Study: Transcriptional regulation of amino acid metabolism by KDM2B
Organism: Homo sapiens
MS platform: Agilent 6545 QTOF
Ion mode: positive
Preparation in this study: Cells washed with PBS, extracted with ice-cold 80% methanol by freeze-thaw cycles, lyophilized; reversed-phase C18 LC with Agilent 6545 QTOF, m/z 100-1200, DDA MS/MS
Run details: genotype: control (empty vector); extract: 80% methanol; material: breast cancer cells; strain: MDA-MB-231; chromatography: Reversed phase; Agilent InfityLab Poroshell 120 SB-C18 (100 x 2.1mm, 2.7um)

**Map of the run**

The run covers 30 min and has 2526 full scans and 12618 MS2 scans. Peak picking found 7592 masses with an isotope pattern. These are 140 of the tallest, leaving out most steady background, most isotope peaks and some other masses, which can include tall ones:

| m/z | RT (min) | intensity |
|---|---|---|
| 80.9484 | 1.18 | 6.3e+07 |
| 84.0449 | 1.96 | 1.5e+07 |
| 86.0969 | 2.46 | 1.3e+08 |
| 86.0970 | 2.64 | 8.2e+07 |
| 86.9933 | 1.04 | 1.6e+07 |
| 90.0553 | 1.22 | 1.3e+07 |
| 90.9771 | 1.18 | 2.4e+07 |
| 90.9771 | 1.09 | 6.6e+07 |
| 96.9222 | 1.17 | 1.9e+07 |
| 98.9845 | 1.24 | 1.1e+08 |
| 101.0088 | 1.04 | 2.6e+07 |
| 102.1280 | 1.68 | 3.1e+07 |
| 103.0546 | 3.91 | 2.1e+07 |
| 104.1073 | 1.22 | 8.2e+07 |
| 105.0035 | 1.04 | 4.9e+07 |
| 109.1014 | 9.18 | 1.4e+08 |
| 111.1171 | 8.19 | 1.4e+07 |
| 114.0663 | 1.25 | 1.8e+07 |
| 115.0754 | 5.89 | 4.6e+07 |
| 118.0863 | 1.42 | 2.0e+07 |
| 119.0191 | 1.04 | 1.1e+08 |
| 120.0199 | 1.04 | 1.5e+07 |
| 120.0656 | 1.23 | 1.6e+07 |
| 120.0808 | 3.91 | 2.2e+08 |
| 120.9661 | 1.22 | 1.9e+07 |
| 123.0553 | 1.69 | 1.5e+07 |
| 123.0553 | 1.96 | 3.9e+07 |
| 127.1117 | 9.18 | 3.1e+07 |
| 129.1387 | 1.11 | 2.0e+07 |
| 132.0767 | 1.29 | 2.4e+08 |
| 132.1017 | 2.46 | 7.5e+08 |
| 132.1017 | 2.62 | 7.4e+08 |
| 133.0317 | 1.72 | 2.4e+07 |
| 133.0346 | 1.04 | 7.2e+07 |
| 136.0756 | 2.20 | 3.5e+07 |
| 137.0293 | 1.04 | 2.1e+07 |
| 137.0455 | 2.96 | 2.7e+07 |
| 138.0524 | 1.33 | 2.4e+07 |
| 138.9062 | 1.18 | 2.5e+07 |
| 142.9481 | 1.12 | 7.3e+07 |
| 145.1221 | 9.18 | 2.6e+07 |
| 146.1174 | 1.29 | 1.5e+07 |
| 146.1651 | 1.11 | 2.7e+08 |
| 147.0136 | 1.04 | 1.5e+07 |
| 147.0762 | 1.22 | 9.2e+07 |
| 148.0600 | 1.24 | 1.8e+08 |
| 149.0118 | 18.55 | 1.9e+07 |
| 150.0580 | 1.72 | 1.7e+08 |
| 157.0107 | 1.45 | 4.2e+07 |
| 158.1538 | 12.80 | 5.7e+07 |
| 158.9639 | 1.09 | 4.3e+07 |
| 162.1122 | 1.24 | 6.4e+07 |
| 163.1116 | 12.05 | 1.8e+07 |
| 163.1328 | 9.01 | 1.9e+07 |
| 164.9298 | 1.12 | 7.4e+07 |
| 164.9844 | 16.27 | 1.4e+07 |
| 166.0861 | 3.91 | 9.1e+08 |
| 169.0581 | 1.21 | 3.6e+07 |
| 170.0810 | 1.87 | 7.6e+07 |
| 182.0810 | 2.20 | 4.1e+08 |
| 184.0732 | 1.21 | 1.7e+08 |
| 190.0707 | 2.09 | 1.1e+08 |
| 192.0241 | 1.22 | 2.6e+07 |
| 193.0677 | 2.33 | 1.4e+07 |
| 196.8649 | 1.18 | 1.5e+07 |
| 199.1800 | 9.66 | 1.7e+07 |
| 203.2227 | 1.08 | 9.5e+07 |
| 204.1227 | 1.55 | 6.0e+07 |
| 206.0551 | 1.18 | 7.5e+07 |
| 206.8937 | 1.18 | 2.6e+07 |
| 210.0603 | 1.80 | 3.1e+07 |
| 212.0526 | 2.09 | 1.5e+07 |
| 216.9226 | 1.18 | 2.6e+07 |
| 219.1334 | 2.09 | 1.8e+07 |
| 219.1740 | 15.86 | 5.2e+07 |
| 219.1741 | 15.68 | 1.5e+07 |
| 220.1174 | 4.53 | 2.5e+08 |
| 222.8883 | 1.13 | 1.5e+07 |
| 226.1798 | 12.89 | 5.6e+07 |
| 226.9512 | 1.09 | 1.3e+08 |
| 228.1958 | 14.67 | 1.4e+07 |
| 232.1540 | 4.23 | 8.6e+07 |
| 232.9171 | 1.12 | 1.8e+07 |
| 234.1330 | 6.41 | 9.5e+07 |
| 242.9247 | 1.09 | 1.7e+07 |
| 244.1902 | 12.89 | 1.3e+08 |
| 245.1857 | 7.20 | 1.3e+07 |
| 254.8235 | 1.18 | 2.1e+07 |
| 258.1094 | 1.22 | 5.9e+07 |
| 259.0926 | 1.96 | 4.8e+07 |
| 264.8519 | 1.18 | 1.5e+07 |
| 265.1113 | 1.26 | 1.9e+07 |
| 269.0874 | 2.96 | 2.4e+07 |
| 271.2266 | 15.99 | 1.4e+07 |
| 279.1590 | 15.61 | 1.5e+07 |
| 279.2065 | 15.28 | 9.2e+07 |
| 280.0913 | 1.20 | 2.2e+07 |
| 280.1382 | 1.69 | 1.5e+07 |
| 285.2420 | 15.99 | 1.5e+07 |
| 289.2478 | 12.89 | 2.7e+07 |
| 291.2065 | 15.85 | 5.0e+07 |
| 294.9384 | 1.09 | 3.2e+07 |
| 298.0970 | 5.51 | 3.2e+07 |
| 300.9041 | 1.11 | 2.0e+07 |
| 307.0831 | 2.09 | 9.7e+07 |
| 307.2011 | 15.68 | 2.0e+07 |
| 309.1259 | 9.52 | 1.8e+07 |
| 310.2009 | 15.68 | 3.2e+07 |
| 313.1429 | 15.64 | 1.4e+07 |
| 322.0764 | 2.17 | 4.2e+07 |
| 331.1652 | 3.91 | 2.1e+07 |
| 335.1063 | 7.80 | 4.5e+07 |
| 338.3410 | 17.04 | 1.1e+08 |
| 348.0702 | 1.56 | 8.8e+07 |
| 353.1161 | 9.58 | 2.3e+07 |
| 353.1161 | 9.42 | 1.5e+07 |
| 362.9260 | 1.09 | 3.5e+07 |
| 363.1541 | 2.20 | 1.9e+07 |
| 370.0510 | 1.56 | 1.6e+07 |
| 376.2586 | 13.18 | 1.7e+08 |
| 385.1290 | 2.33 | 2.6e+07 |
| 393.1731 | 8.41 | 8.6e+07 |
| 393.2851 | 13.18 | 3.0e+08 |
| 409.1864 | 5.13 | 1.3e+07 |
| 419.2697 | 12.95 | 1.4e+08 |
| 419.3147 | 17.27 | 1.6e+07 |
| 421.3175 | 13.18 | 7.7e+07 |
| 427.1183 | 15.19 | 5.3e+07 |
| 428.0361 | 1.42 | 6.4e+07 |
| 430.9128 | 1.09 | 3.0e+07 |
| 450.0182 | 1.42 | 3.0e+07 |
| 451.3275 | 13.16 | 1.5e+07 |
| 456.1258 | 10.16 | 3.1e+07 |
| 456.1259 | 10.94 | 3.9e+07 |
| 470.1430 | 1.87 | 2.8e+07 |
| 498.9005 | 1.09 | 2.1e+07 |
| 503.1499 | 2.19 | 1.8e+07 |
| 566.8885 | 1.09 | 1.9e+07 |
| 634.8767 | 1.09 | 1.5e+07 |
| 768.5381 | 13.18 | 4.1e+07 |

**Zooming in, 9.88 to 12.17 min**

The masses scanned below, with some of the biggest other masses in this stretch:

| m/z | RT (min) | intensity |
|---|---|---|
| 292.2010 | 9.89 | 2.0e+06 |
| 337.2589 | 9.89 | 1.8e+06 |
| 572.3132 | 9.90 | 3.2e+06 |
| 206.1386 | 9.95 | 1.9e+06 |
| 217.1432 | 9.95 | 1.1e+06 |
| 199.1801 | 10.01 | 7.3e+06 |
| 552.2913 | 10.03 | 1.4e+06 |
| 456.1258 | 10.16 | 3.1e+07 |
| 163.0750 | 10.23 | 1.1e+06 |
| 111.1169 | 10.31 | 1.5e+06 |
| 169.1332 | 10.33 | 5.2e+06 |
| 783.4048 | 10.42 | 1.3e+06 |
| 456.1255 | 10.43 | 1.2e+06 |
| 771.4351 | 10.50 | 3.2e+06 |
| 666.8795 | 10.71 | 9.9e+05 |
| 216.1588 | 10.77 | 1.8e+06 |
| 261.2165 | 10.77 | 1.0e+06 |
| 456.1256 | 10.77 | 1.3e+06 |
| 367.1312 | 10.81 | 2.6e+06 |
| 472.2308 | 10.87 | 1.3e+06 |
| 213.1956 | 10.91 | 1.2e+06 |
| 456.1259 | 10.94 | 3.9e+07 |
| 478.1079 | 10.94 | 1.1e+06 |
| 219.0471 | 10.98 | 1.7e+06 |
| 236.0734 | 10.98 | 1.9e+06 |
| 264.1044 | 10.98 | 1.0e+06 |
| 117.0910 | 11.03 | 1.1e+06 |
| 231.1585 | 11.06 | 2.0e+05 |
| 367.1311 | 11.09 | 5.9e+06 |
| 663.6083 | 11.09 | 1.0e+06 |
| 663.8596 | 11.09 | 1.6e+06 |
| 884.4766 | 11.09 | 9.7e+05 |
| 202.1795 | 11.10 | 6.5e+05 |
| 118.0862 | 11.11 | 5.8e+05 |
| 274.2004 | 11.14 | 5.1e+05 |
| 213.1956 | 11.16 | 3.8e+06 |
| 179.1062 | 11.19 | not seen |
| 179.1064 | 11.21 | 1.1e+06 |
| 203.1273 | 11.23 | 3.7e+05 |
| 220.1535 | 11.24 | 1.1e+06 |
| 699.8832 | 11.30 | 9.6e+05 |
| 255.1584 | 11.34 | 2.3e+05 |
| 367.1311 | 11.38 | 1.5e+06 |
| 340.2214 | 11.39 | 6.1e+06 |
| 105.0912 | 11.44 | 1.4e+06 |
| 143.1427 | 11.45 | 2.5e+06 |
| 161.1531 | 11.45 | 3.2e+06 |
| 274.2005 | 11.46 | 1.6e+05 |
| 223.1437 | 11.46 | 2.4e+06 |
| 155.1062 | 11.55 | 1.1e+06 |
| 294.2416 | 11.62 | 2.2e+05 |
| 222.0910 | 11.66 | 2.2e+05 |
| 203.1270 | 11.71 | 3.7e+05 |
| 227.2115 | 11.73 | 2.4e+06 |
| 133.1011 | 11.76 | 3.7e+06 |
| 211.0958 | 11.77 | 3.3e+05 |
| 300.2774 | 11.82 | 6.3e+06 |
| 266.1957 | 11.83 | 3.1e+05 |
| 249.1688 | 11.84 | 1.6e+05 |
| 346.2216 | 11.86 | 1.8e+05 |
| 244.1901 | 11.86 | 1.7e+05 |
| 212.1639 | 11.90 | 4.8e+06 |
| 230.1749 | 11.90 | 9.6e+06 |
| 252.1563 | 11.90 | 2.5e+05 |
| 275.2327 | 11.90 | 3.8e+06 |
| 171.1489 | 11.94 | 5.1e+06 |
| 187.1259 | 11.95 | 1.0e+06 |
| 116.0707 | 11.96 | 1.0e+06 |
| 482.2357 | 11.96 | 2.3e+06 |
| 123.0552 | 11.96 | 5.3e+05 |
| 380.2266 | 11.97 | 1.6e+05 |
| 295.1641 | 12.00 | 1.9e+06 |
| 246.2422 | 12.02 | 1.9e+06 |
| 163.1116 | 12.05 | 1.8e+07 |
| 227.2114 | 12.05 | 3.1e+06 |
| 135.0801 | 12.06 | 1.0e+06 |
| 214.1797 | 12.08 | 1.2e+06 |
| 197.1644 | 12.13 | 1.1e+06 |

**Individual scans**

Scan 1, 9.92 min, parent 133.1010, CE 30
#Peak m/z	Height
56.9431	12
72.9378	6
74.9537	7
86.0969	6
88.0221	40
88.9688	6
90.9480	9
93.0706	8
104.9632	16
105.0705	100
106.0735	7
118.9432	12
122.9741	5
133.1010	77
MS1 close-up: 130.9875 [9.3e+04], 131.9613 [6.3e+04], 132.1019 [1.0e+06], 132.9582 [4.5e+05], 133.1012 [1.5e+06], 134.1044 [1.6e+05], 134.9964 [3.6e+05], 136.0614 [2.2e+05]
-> Ion formula C10H13+; adduct and structure open. Confidence 0.99.
Annotated peaks: 93.0706 C7H9+ | 105.0705 C8H9+ | 133.1010 C10H13+ precursor

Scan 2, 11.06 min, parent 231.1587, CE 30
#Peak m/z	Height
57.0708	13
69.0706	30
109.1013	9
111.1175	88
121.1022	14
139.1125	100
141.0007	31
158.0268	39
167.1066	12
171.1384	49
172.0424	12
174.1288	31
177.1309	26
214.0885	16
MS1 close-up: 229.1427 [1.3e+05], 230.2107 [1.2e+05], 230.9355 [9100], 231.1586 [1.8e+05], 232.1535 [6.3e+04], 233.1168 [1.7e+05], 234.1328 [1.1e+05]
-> C12H23O4+; most likely C12H22O4 as [M+H]+. No structure assigned. Confidence 0.98. Likely class: Fatty Acyls.
Annotated peaks: 57.0708 C4H9+ | 69.0706 C5H9+ | 109.1013 C8H13+ | 111.1175 C8H15+ | 121.1022 C9H13+ | 139.1125 C9H15O+ | 167.1066 C10H15O2+ | 171.1384 C10H19O2+

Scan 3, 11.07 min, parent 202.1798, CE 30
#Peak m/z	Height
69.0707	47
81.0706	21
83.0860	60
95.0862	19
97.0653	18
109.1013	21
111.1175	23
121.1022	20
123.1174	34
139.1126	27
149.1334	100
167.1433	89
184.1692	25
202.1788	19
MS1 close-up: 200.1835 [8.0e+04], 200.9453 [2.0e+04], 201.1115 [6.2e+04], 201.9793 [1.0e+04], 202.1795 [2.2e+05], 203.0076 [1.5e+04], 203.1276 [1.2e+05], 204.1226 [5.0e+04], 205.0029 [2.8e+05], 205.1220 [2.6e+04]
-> Ion formula C11H24NO2+; adduct and structure open. Confidence 1.00.
Annotated peaks: 69.0707 C5H9+ | 81.0706 C6H9+ | 83.0860 C6H11+ | 95.0862 C7H11+ | 97.0653 C6H9O+ | 109.1013 C8H13+ | 111.1175 C8H15+ | 121.1022 C9H13+ | 123.1174 C9H15+ | 139.1126 C9H15O+ | 149.1334 C11H17+ | 167.1433 C11H19O+ | 184.1692 C11H22NO+ | 202.1788 C11H24NO2+ precursor

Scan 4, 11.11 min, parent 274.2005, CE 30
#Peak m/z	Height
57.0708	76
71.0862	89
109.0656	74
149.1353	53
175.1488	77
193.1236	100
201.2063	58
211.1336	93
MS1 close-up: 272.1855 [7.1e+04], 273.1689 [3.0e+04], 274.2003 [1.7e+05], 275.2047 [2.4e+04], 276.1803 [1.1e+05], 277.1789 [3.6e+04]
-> Ion formula C14H28NO4+; adduct and structure open. Confidence 0.98.
Annotated peaks: 57.0708 C4H9+ | 71.0862 C5H11+ | 109.0656 C7H9O+ | 175.1488 C13H19+ | 193.1236 C12H17O2+ | 211.1336 C12H19O3+

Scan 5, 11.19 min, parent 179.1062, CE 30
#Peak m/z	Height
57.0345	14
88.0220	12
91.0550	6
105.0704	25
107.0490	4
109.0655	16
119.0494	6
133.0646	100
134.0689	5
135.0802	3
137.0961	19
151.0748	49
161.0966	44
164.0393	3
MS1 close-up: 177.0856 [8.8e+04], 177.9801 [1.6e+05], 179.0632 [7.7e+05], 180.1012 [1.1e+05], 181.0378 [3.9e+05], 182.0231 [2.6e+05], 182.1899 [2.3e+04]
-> C11H15O2+; most likely C11H14O2 as [M+H]+. No structure assigned. Confidence 0.97.
Annotated peaks: 57.0345 C3H5O+ | 91.0550 C7H7+ | 105.0704 C8H9+ | 109.0655 C7H9O+ | 119.0494 C8H7O+ | 133.0646 C9H9O+ | 137.0961 C9H13O+ | 161.0966 C11H13O+

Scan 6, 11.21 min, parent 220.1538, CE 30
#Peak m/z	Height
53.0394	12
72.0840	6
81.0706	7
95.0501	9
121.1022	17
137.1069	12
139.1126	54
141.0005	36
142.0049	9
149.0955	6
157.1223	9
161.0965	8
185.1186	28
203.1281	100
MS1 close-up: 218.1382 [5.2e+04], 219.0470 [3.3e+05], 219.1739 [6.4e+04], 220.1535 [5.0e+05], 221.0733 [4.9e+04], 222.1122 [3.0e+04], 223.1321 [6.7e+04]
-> C10H22NO4+; most likely C10H18O4 as [M+NH4]+. No structure assigned. Confidence 0.97.
Possible structures for C10H18O4 [M+NH4]+ (probability): Sebacic acid, O=C(O)CCCCCCCCC(=O)O: 6% | not listed: 94%
Annotated peaks: 53.0394 C4H5+ | 81.0706 C6H9+ | 95.0501 C6H7O+ | 121.1022 C9H13+ | 139.1126 C9H15O+ | 157.1223 C9H17O2+ | 185.1186 C10H17O3+ | 203.1281 C10H19O4+

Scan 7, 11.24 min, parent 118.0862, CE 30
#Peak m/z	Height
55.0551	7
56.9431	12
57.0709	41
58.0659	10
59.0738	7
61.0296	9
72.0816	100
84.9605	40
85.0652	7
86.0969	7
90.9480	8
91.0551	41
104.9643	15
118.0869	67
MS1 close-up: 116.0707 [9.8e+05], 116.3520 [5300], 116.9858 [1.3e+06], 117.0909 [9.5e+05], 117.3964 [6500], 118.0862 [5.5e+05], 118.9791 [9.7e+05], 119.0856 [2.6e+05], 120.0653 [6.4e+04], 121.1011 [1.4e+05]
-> Ion formula C5H12NO2+; adduct and structure open. Confidence 1.00.
Annotated peaks: 55.0551 C4H7+ | 57.0709 C4H9+ | 58.0659 C3H8N+ | 72.0816 C4H10N+ | 118.0869 C5H12NO2+ precursor

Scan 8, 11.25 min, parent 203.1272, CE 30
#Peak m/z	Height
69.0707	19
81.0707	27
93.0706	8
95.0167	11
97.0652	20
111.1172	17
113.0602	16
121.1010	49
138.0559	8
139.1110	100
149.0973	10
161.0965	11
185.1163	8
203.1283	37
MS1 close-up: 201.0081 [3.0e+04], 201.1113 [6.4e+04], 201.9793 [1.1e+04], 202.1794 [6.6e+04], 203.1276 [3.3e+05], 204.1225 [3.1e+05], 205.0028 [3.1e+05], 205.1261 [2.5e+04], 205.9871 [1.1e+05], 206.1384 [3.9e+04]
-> C10H19O4+; most likely C10H18O4 as [M+H]+. No structure assigned. Confidence 0.96.
Possible structures for C10H18O4 [M+H]+ (probability): Sebacic acid, O=C(O)CCCCCCCCC(=O)O: 11% | not listed: 89%
Annotated peaks: 69.0707 C5H9+ | 81.0707 C6H9+ | 93.0706 C7H9+ | 97.0652 C6H9O+ | 111.1172 C8H15+ | 113.0602 C6H9O2+ | 121.1010 C9H13+ | 149.0973 C10H13O+ | 203.1283 C10H19O4+ precursor

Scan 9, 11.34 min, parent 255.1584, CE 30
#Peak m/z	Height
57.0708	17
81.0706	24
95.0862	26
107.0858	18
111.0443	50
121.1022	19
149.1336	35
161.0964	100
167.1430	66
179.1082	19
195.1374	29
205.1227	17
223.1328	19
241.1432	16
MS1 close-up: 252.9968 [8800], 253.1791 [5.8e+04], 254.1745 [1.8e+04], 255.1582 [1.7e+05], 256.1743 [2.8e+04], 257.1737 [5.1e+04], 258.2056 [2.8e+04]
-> Ion formula C14H23O4+; adduct and structure open. Confidence 0.99.
Annotated peaks: 57.0708 C4H9+ | 81.0706 C6H9+ | 95.0862 C7H11+ | 107.0858 C8H11+ | 111.0443 C6H7O2+ | 121.1022 C9H13+ | 149.1336 C11H17+ | 161.0964 C11H13O+ | 167.1430 C11H19O+ | 179.1082 C11H15O2+ | 205.1227 C13H17O2+ | 223.1328 C13H19O3+

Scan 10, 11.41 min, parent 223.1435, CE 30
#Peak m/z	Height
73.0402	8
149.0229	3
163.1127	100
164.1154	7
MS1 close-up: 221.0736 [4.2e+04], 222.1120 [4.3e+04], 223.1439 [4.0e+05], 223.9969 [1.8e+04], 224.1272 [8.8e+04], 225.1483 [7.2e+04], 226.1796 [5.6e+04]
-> Ion formula C12H19N2O2+; adduct and structure open. Confidence 0.98. Likely class: Benzene and substituted derivatives.
Annotated peaks: 73.0402 C2H5N2O+ | 163.1127 C11H15O+

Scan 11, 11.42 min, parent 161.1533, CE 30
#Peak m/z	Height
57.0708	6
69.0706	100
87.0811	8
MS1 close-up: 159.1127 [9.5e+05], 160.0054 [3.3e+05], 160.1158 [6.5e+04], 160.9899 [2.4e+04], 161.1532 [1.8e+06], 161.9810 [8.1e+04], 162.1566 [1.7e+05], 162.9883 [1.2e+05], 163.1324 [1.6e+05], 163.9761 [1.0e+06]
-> C9H21O2+; most likely C9H20O2 as [M+H]+. No structure assigned. Confidence 0.98.
Annotated peaks: 57.0708 C4H9+ | 69.0706 C5H9+ | 87.0811 C5H11O+

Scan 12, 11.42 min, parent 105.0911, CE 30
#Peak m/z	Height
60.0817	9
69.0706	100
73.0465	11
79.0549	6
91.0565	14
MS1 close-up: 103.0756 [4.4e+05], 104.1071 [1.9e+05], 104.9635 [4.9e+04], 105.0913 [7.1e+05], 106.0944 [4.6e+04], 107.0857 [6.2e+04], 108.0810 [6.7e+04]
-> C5H13O2+; most likely C5H12O2 as [M+H]+. No structure assigned. Confidence 0.94.
Possible structures for C5H12O2 [M+H]+ (probability): neopentyl glycol, CC(C)(CO)CO: 35% | 1,5-Pentanediol, OCCCCCO: 6% | CC(O)CC(C)O: 3% | 3-methylbutane-1,2-diol, CC(C)C(O)CO: 3% | pentane-1,2-diol, CCCC(O)CO: 3% | not listed: 50%
Annotated peaks: 69.0706 C5H9+

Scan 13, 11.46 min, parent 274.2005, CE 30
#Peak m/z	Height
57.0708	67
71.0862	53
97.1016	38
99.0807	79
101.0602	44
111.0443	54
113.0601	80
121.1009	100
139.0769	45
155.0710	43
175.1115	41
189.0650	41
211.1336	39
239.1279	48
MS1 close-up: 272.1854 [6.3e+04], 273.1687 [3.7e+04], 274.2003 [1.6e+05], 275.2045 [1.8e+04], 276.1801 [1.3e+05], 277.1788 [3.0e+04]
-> Best ion formula, uncertain: C14H28NO4+. Confidence 0.86.
Annotated peaks: 57.0708 C4H9+ | 71.0862 C5H11+ | 97.1016 C7H13+ | 99.0807 C6H11O+ | 101.0602 C5H9O2+ | 111.0443 C6H7O2+ | 113.0601 C6H9O2+ | 121.1009 C9H13+ | 175.1115 C12H15O+ | 211.1336 C12H19O3+

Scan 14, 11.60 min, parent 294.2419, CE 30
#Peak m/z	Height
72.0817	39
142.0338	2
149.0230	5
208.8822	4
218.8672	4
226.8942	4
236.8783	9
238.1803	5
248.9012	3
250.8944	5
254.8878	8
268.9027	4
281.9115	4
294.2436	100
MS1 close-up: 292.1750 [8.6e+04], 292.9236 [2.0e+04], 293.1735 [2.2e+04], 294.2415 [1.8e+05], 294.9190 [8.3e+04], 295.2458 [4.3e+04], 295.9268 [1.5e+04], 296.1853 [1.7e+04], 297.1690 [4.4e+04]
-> Best ion formula, uncertain: C18H32NO2+. Confidence 0.67.
Annotated peaks: 72.0817 C4H10N+ | 238.1803 C14H24NO2+ | 294.2436 C18H32NO2+ precursor

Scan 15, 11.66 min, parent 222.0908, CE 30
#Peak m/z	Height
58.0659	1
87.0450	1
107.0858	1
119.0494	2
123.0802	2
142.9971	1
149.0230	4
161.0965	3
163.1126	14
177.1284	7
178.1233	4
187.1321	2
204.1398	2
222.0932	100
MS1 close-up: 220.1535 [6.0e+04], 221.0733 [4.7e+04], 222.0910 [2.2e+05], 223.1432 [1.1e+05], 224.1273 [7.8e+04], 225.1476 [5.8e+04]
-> By mass alone: 107.0858 C8H11+.

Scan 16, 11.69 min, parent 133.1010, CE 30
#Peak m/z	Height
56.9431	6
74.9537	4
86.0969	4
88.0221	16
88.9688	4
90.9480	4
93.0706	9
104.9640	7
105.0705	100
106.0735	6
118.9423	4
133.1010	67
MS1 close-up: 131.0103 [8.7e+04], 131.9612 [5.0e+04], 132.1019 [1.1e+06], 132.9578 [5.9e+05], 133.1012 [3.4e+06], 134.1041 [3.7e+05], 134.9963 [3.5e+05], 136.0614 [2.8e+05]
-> Ion formula C10H13+; adduct and structure open. Confidence 0.99.
Annotated peaks: 93.0706 C7H9+ | 105.0705 C8H9+ | 133.1010 C10H13+ precursor

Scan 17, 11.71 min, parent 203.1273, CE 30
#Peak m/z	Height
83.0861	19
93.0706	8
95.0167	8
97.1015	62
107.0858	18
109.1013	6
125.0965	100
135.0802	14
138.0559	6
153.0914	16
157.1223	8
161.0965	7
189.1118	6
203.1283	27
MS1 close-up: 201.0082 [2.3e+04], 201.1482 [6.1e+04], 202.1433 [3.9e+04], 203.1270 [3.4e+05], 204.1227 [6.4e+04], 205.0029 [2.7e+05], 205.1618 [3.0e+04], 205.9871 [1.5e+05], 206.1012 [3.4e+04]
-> Ion formula C10H19O4+; adduct and structure open. May be an in-source fragment. Confidence 1.00.
Annotated peaks: 83.0861 C6H11+ | 93.0706 C7H9+ | 97.1015 C7H13+ | 107.0858 C8H11+ | 109.1013 C8H13+ | 125.0965 C8H13O+ | 135.0802 C9H11O+ | 153.0914 C9H13O2+ | 157.1223 C9H17O2+ | 189.1118 C9H17O4+ | 203.1283 C10H19O4+ precursor

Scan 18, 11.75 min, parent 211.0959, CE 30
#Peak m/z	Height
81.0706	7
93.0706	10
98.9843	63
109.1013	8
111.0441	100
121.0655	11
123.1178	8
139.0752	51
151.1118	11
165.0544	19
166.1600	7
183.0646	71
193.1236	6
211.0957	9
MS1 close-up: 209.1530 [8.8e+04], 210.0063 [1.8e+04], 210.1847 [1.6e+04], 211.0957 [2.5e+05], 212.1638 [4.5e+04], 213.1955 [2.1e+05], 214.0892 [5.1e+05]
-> C11H15O4+; most likely C11H14O4 as [M+H]+. No structure assigned. Confidence 0.99. Likely class: Benzene and substituted derivatives.
Annotated peaks: 81.0706 C6H9+ | 93.0706 C7H9+ | 109.1013 C8H13+ | 111.0441 C6H7O2+ | 121.0655 C8H9O+ | 123.1178 C9H15+ | 139.0752 C8H11O2+ | 165.0544 C9H9O3+ | 211.0957 C11H15O4+ precursor

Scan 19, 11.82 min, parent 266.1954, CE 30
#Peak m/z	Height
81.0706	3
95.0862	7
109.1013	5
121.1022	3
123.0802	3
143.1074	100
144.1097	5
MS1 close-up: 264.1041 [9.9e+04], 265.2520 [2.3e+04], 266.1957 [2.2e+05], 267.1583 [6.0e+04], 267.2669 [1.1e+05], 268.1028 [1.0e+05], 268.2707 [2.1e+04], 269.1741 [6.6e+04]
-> C12H28NO5+; most likely C12H24O5 as [M+NH4]+. No structure assigned. Confidence 1.00. Likely class: Fatty Acyls.
Possible structures for C12H24O5 [M+NH4]+ (probability): 2-[2-(2-hydroxyethoxy)ethoxy]ethyl hexanoate, CCCCCC(=O)OCCOCCOCCO: 45% | not listed: 55%
Annotated peaks: 95.0862 C7H11+ | 109.1013 C8H13+ | 143.1074 C8H15O2+

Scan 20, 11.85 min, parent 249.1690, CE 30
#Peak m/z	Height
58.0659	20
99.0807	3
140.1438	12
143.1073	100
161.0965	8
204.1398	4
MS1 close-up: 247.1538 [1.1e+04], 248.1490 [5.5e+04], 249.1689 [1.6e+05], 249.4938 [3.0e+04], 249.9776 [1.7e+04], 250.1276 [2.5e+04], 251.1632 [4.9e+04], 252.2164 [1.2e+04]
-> Comes out with scan 19, and together they fit one molecule, C12H24O5, as [M+NH4]+ there and [M+H]+ here. Likely 2-[2-(2-hydroxyethoxy)ethoxy]ethyl hexanoate, CCCCCC(=O)OCCOCCOCCO (C12H24O5, [M+H]+). Confidence 0.71.
Possible structures for C12H24O5 [M+H]+ (probability): 2-[2-(2-hydroxyethoxy)ethoxy]ethyl hexanoate, CCCCCC(=O)OCCOCCOCCO: 71% | not listed: 29%
Annotated peaks: 143.1073 C8H15O2+ from *CCOC(=O)CCCCC | 161.0965 C11H13O+

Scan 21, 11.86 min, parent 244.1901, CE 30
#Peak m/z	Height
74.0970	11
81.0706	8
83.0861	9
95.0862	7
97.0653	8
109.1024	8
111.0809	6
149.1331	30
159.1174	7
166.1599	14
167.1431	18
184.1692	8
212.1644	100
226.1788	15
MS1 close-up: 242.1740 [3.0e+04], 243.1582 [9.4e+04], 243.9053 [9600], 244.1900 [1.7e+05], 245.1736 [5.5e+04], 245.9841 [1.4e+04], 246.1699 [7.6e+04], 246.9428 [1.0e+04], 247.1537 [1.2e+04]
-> C13H26NO3+; most likely C13H25NO3 as [M+H]+. No structure assigned. Confidence 0.97. Likely class: Fatty Acyls.
Annotated peaks: 74.0970 C4H12N+ | 81.0706 C6H9+ | 83.0861 C6H11+ | 95.0862 C7H11+ | 97.0653 C6H9O+ | 109.1024 C8H13+ | 111.0809 C7H11O+ | 149.1331 C11H17+ | 159.1174 C12H15+ | 166.1599 C11H20N+ | 167.1431 C11H19O+ | 184.1692 C11H22NO+ | 212.1644 C12H22NO2+

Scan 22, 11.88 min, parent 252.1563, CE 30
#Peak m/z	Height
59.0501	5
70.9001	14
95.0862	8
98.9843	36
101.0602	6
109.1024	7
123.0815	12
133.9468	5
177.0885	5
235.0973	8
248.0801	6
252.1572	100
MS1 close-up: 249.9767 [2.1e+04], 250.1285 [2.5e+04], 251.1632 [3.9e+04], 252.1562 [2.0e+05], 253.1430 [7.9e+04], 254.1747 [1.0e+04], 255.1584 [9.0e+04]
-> Ion formula C12H23NNaO3+; adduct and structure open. Another ion of the same compound would help confirm this. Confidence 0.92.
Annotated peaks: 59.0501 C3H7O+ | 95.0862 C7H11+ | 101.0602 C5H9O2+ | 109.1024 C8H13+ | 123.0815 C8H11O+ | 177.0885 C9H14NaO2+ | 252.1572 C12H23NNaO3+ precursor

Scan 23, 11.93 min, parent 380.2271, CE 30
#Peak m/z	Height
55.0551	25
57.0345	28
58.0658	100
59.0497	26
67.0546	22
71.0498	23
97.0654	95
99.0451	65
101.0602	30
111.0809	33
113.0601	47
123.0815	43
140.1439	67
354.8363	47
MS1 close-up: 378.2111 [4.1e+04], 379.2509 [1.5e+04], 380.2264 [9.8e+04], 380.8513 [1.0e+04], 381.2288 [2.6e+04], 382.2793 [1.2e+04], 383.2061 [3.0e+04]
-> Ion formula C17H34NO8+; adduct and structure open. Confidence 0.95.
Annotated peaks: 55.0551 C4H7+ | 57.0345 C3H5O+ | 59.0497 C3H7O+ | 67.0546 C5H7+ | 71.0498 C4H7O+ | 97.0654 C6H9O+ | 99.0451 C5H7O2+ | 101.0602 C5H9O2+ | 111.0809 C7H11O+ | 113.0601 C6H9O2+ | 123.0815 C8H11O+

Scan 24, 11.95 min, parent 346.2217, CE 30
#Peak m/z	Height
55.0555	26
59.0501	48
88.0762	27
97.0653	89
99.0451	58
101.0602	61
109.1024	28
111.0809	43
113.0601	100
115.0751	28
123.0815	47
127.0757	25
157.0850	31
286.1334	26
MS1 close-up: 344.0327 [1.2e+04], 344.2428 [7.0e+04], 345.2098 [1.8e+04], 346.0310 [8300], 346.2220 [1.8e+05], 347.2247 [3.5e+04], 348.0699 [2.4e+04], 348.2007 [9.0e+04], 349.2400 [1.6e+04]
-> Best ion formula, uncertain: C17H32NO6+. Confidence 0.90.
Annotated peaks: 59.0501 C3H7O+ | 97.0653 C6H9O+ | 99.0451 C5H7O2+ | 101.0602 C5H9O2+ | 109.1024 C8H13+ | 111.0809 C7H11O+ | 113.0601 C6H9O2+ | 115.0751 C6H11O2+ | 123.0815 C8H11O+ | 127.0757 C7H11O2+

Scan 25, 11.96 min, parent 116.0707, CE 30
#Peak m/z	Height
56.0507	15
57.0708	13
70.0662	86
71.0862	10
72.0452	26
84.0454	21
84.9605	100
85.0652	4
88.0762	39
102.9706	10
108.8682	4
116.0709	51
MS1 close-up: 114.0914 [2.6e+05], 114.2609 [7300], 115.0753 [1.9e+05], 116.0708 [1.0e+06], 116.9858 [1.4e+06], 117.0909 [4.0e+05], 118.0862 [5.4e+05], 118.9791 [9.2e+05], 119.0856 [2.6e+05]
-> C5H10NO2+; most likely C5H9NO2 as [M+H]+. No structure assigned. This scan alone may not settle the call. Confidence 0.72.
Annotated peaks: 57.0708 C4H9+ | 70.0662 C4H8N+ | 72.0452 C3H6NO+ | 84.0454 C4H6NO+ | 88.0762 C4H10NO+ | 116.0709 C5H10NO2+ precursor

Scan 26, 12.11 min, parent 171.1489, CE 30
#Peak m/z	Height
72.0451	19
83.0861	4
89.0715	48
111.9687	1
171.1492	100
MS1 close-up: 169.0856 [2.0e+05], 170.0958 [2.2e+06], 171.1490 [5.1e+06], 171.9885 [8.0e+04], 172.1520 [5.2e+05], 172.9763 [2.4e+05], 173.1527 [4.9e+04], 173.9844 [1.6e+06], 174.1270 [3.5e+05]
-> Tentatively 3-Cyclohexyl-1,1-dimethylurea, CN(C)C(=O)NC1CCCCC1 (C9H18N2O, [M+H]+). Confidence 0.66.
Possible structures for C9H18N2O [M+H]+ (probability): 3-Cyclohexyl-1,1-dimethylurea, CN(C)C(=O)NC1CCCCC1: 66% | not listed: 34%
Annotated peaks: 72.0451 C3H6NO+ | 83.0861 C6H11+ | 89.0715 C3H9N2O+ | 171.1492 C9H19N2O+ precursor

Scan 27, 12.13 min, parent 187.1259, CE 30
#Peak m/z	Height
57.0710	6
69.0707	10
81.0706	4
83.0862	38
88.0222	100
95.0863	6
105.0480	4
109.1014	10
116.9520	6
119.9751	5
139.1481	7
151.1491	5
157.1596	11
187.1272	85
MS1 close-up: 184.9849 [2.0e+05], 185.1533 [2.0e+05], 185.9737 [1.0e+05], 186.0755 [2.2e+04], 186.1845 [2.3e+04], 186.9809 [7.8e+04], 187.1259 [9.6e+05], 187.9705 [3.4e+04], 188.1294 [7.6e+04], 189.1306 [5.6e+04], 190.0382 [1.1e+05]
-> Best ion formula, uncertain: C9H19N2S+. Confidence 0.68.
Possible structures for C9H18N2S [M+H]+ (probability): 3-cyclohexyl-1,1-dimethylthiourea, CN(C)C(=S)NC1CCCCC1: 41% | not listed: 59%
Annotated peaks: 57.0710 C4H9+ | 69.0707 C5H9+ | 83.0862 C6H11+ | 88.0222 C3H6NS+ | 95.0863 C7H11+ | 109.1014 C8H13+ | 187.1272 C9H19N2S+ precursor

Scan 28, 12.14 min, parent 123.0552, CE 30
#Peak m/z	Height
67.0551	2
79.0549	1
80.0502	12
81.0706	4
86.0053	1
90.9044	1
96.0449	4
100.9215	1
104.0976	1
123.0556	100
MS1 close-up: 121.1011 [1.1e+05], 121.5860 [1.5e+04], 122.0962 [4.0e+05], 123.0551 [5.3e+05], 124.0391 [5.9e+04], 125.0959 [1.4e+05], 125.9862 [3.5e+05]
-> Likely Nicotinamide, NC(=O)c1cccnc1 (C6H6N2O, [M+H]+). Confidence 0.87. Likely class: Pyridines and derivatives.
Possible structures for C6H6N2O [M+H]+ (probability): Nicotinamide, NC(=O)c1cccnc1: 87% | Isonicotinamide, NC(=O)c1ccncc1: 6% | not listed: 7%
Annotated peaks: 67.0551 C5H7+ | 80.0502 C5H6N+ | 96.0449 C5H6NO+ | 123.0556 C6H7N2O+ precursor

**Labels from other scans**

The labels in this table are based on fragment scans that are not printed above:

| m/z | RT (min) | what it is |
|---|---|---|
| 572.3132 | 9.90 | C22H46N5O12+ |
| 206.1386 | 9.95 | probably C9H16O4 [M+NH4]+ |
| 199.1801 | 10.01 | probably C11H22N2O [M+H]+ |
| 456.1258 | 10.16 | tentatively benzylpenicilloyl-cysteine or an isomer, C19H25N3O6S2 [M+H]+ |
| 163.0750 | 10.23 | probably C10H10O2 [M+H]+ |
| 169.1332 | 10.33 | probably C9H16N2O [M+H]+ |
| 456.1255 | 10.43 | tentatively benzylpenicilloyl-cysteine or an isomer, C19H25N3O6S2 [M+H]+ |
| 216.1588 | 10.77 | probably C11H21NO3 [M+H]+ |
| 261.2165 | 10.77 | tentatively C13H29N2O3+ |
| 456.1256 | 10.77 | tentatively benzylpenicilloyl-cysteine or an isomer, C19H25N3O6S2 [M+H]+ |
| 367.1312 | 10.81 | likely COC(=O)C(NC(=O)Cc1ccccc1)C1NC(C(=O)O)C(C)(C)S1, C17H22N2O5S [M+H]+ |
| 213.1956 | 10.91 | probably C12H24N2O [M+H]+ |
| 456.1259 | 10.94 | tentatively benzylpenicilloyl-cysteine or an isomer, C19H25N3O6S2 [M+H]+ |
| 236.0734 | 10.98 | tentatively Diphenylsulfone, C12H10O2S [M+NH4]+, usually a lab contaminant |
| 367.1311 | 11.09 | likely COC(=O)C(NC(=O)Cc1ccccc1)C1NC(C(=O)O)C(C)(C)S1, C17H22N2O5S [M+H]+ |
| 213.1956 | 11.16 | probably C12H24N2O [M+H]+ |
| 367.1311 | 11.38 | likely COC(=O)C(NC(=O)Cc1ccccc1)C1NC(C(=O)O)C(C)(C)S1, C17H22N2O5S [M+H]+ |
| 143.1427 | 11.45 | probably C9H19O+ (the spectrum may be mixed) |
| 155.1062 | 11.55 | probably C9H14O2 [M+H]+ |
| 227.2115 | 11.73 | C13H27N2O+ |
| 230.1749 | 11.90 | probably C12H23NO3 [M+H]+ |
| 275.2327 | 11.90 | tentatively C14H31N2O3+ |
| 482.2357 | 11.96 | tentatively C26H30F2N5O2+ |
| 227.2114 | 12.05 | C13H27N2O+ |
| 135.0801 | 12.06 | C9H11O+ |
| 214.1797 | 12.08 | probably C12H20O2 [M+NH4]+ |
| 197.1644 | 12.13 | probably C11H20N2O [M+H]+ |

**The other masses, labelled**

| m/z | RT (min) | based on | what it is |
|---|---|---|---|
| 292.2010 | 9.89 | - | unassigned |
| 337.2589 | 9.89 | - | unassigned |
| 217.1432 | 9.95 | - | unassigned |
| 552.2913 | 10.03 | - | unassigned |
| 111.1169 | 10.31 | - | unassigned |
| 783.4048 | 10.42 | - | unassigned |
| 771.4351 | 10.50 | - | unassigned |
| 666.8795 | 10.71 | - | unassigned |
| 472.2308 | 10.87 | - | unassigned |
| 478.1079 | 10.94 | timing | probably [M+Na]+ of the molecule that gives 456.1259 (tentatively benzylpenicilloyl-cysteine or an isomer) |
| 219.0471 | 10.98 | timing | probably [M+H]+ of the molecule that gives 236.0734 (tentatively Diphenylsulfone), usually a lab contaminant |
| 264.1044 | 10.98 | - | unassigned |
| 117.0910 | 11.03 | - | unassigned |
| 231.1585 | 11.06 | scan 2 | probably C12H22O4 [M+H]+ |
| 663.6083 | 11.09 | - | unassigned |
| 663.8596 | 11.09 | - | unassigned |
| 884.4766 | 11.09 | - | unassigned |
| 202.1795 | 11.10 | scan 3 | C11H24NO2+ |
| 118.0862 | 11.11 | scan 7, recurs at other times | C5H12NO2+ (perhaps background, or a peak's tail) |
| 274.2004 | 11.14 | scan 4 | C14H28NO4+ |
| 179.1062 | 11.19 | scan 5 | probably C11H14O2 [M+H]+ (not in the survey scan, so doubtful) |
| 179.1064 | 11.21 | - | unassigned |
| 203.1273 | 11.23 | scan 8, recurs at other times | probably C10H18O4 [M+H]+ (perhaps background, or a peak's tail) |
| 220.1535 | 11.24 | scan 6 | probably C10H18O4 [M+NH4]+ |
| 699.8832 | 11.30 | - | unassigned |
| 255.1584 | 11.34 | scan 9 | C14H23O4+ |
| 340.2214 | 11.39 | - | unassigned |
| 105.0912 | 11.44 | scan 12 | probably C5H12O2 [M+H]+ |
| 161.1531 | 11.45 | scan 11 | probably C9H20O2 [M+H]+ |
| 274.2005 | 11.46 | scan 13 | tentatively C14H28NO4+ |
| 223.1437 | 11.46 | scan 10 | C12H19N2O2+ |
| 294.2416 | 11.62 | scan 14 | tentatively C18H32NO2+ |
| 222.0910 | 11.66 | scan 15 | unassigned |
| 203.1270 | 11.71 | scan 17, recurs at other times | C10H19O4+ (perhaps background, or a peak's tail) |
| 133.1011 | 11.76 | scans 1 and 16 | C10H13+ |
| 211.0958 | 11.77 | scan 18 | probably C11H14O4 [M+H]+ |
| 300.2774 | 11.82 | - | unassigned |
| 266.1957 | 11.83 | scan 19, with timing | probably [M+NH4]+ of the molecule that gives 249.1688 (likely 2-[2-(2-hydroxyethoxy)ethoxy]ethyl hexanoate), usually a lab contaminant |
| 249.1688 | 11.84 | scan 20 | likely 2-[2-(2-hydroxyethoxy)ethoxy]ethyl hexanoate, C12H24O5 [M+H]+, usually a lab contaminant |
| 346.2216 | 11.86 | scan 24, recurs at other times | tentatively C17H32NO6+ (perhaps background, or a peak's tail) |
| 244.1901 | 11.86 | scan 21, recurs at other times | probably C13H25NO3 [M+H]+ (perhaps background, or a peak's tail) |
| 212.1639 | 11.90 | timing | probably [M+H-H2O]+ of the molecule that gives 230.1749 (C12H23NO3) |
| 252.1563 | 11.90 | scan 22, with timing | probably [M+Na]+ of the molecule that gives 230.1749 (C12H23NO3) |
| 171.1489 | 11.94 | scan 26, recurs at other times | tentatively 3-Cyclohexyl-1,1-dimethylurea, C9H18N2O [M+H]+ (perhaps background, or a peak's tail) |
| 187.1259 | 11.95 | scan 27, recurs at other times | tentatively C9H19N2S+ (perhaps background, or a peak's tail) |
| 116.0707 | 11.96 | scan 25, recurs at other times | probably C5H9NO2 [M+H]+ (perhaps background, or a peak's tail) |
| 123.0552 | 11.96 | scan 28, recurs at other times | likely Nicotinamide, C6H6N2O [M+H]+ (perhaps background, or a peak's tail) |
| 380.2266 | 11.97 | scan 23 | C17H34NO8+ |
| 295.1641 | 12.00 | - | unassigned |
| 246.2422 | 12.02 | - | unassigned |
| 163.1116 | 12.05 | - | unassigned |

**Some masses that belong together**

- At 10.94 min, 2 masses probably come from one molecule, tentatively benzylpenicilloyl-cysteine or an isomer (C19H25N3O6S2): 456.1259 [M+H]+ and 478.1079 [M+Na]+.
- At 10.98 min, 2 masses probably come from one molecule, tentatively Diphenylsulfone (C12H10O2S), usually a lab contaminant: 236.0734 [M+NH4]+ and 219.0471 [M+H]+.
- At 11.84 min, 2 masses probably come from one molecule, likely 2-[2-(2-hydroxyethoxy)ethoxy]ethyl hexanoate (C12H24O5), usually a lab contaminant: 249.1688 [M+H]+ and 266.1957 [M+NH4]+.
- At 11.90 min, 3 masses probably come from one molecule, C12H23NO3: 230.1749 [M+H]+, 252.1563 [M+Na]+ and 212.1639 [M+H-H2O]+.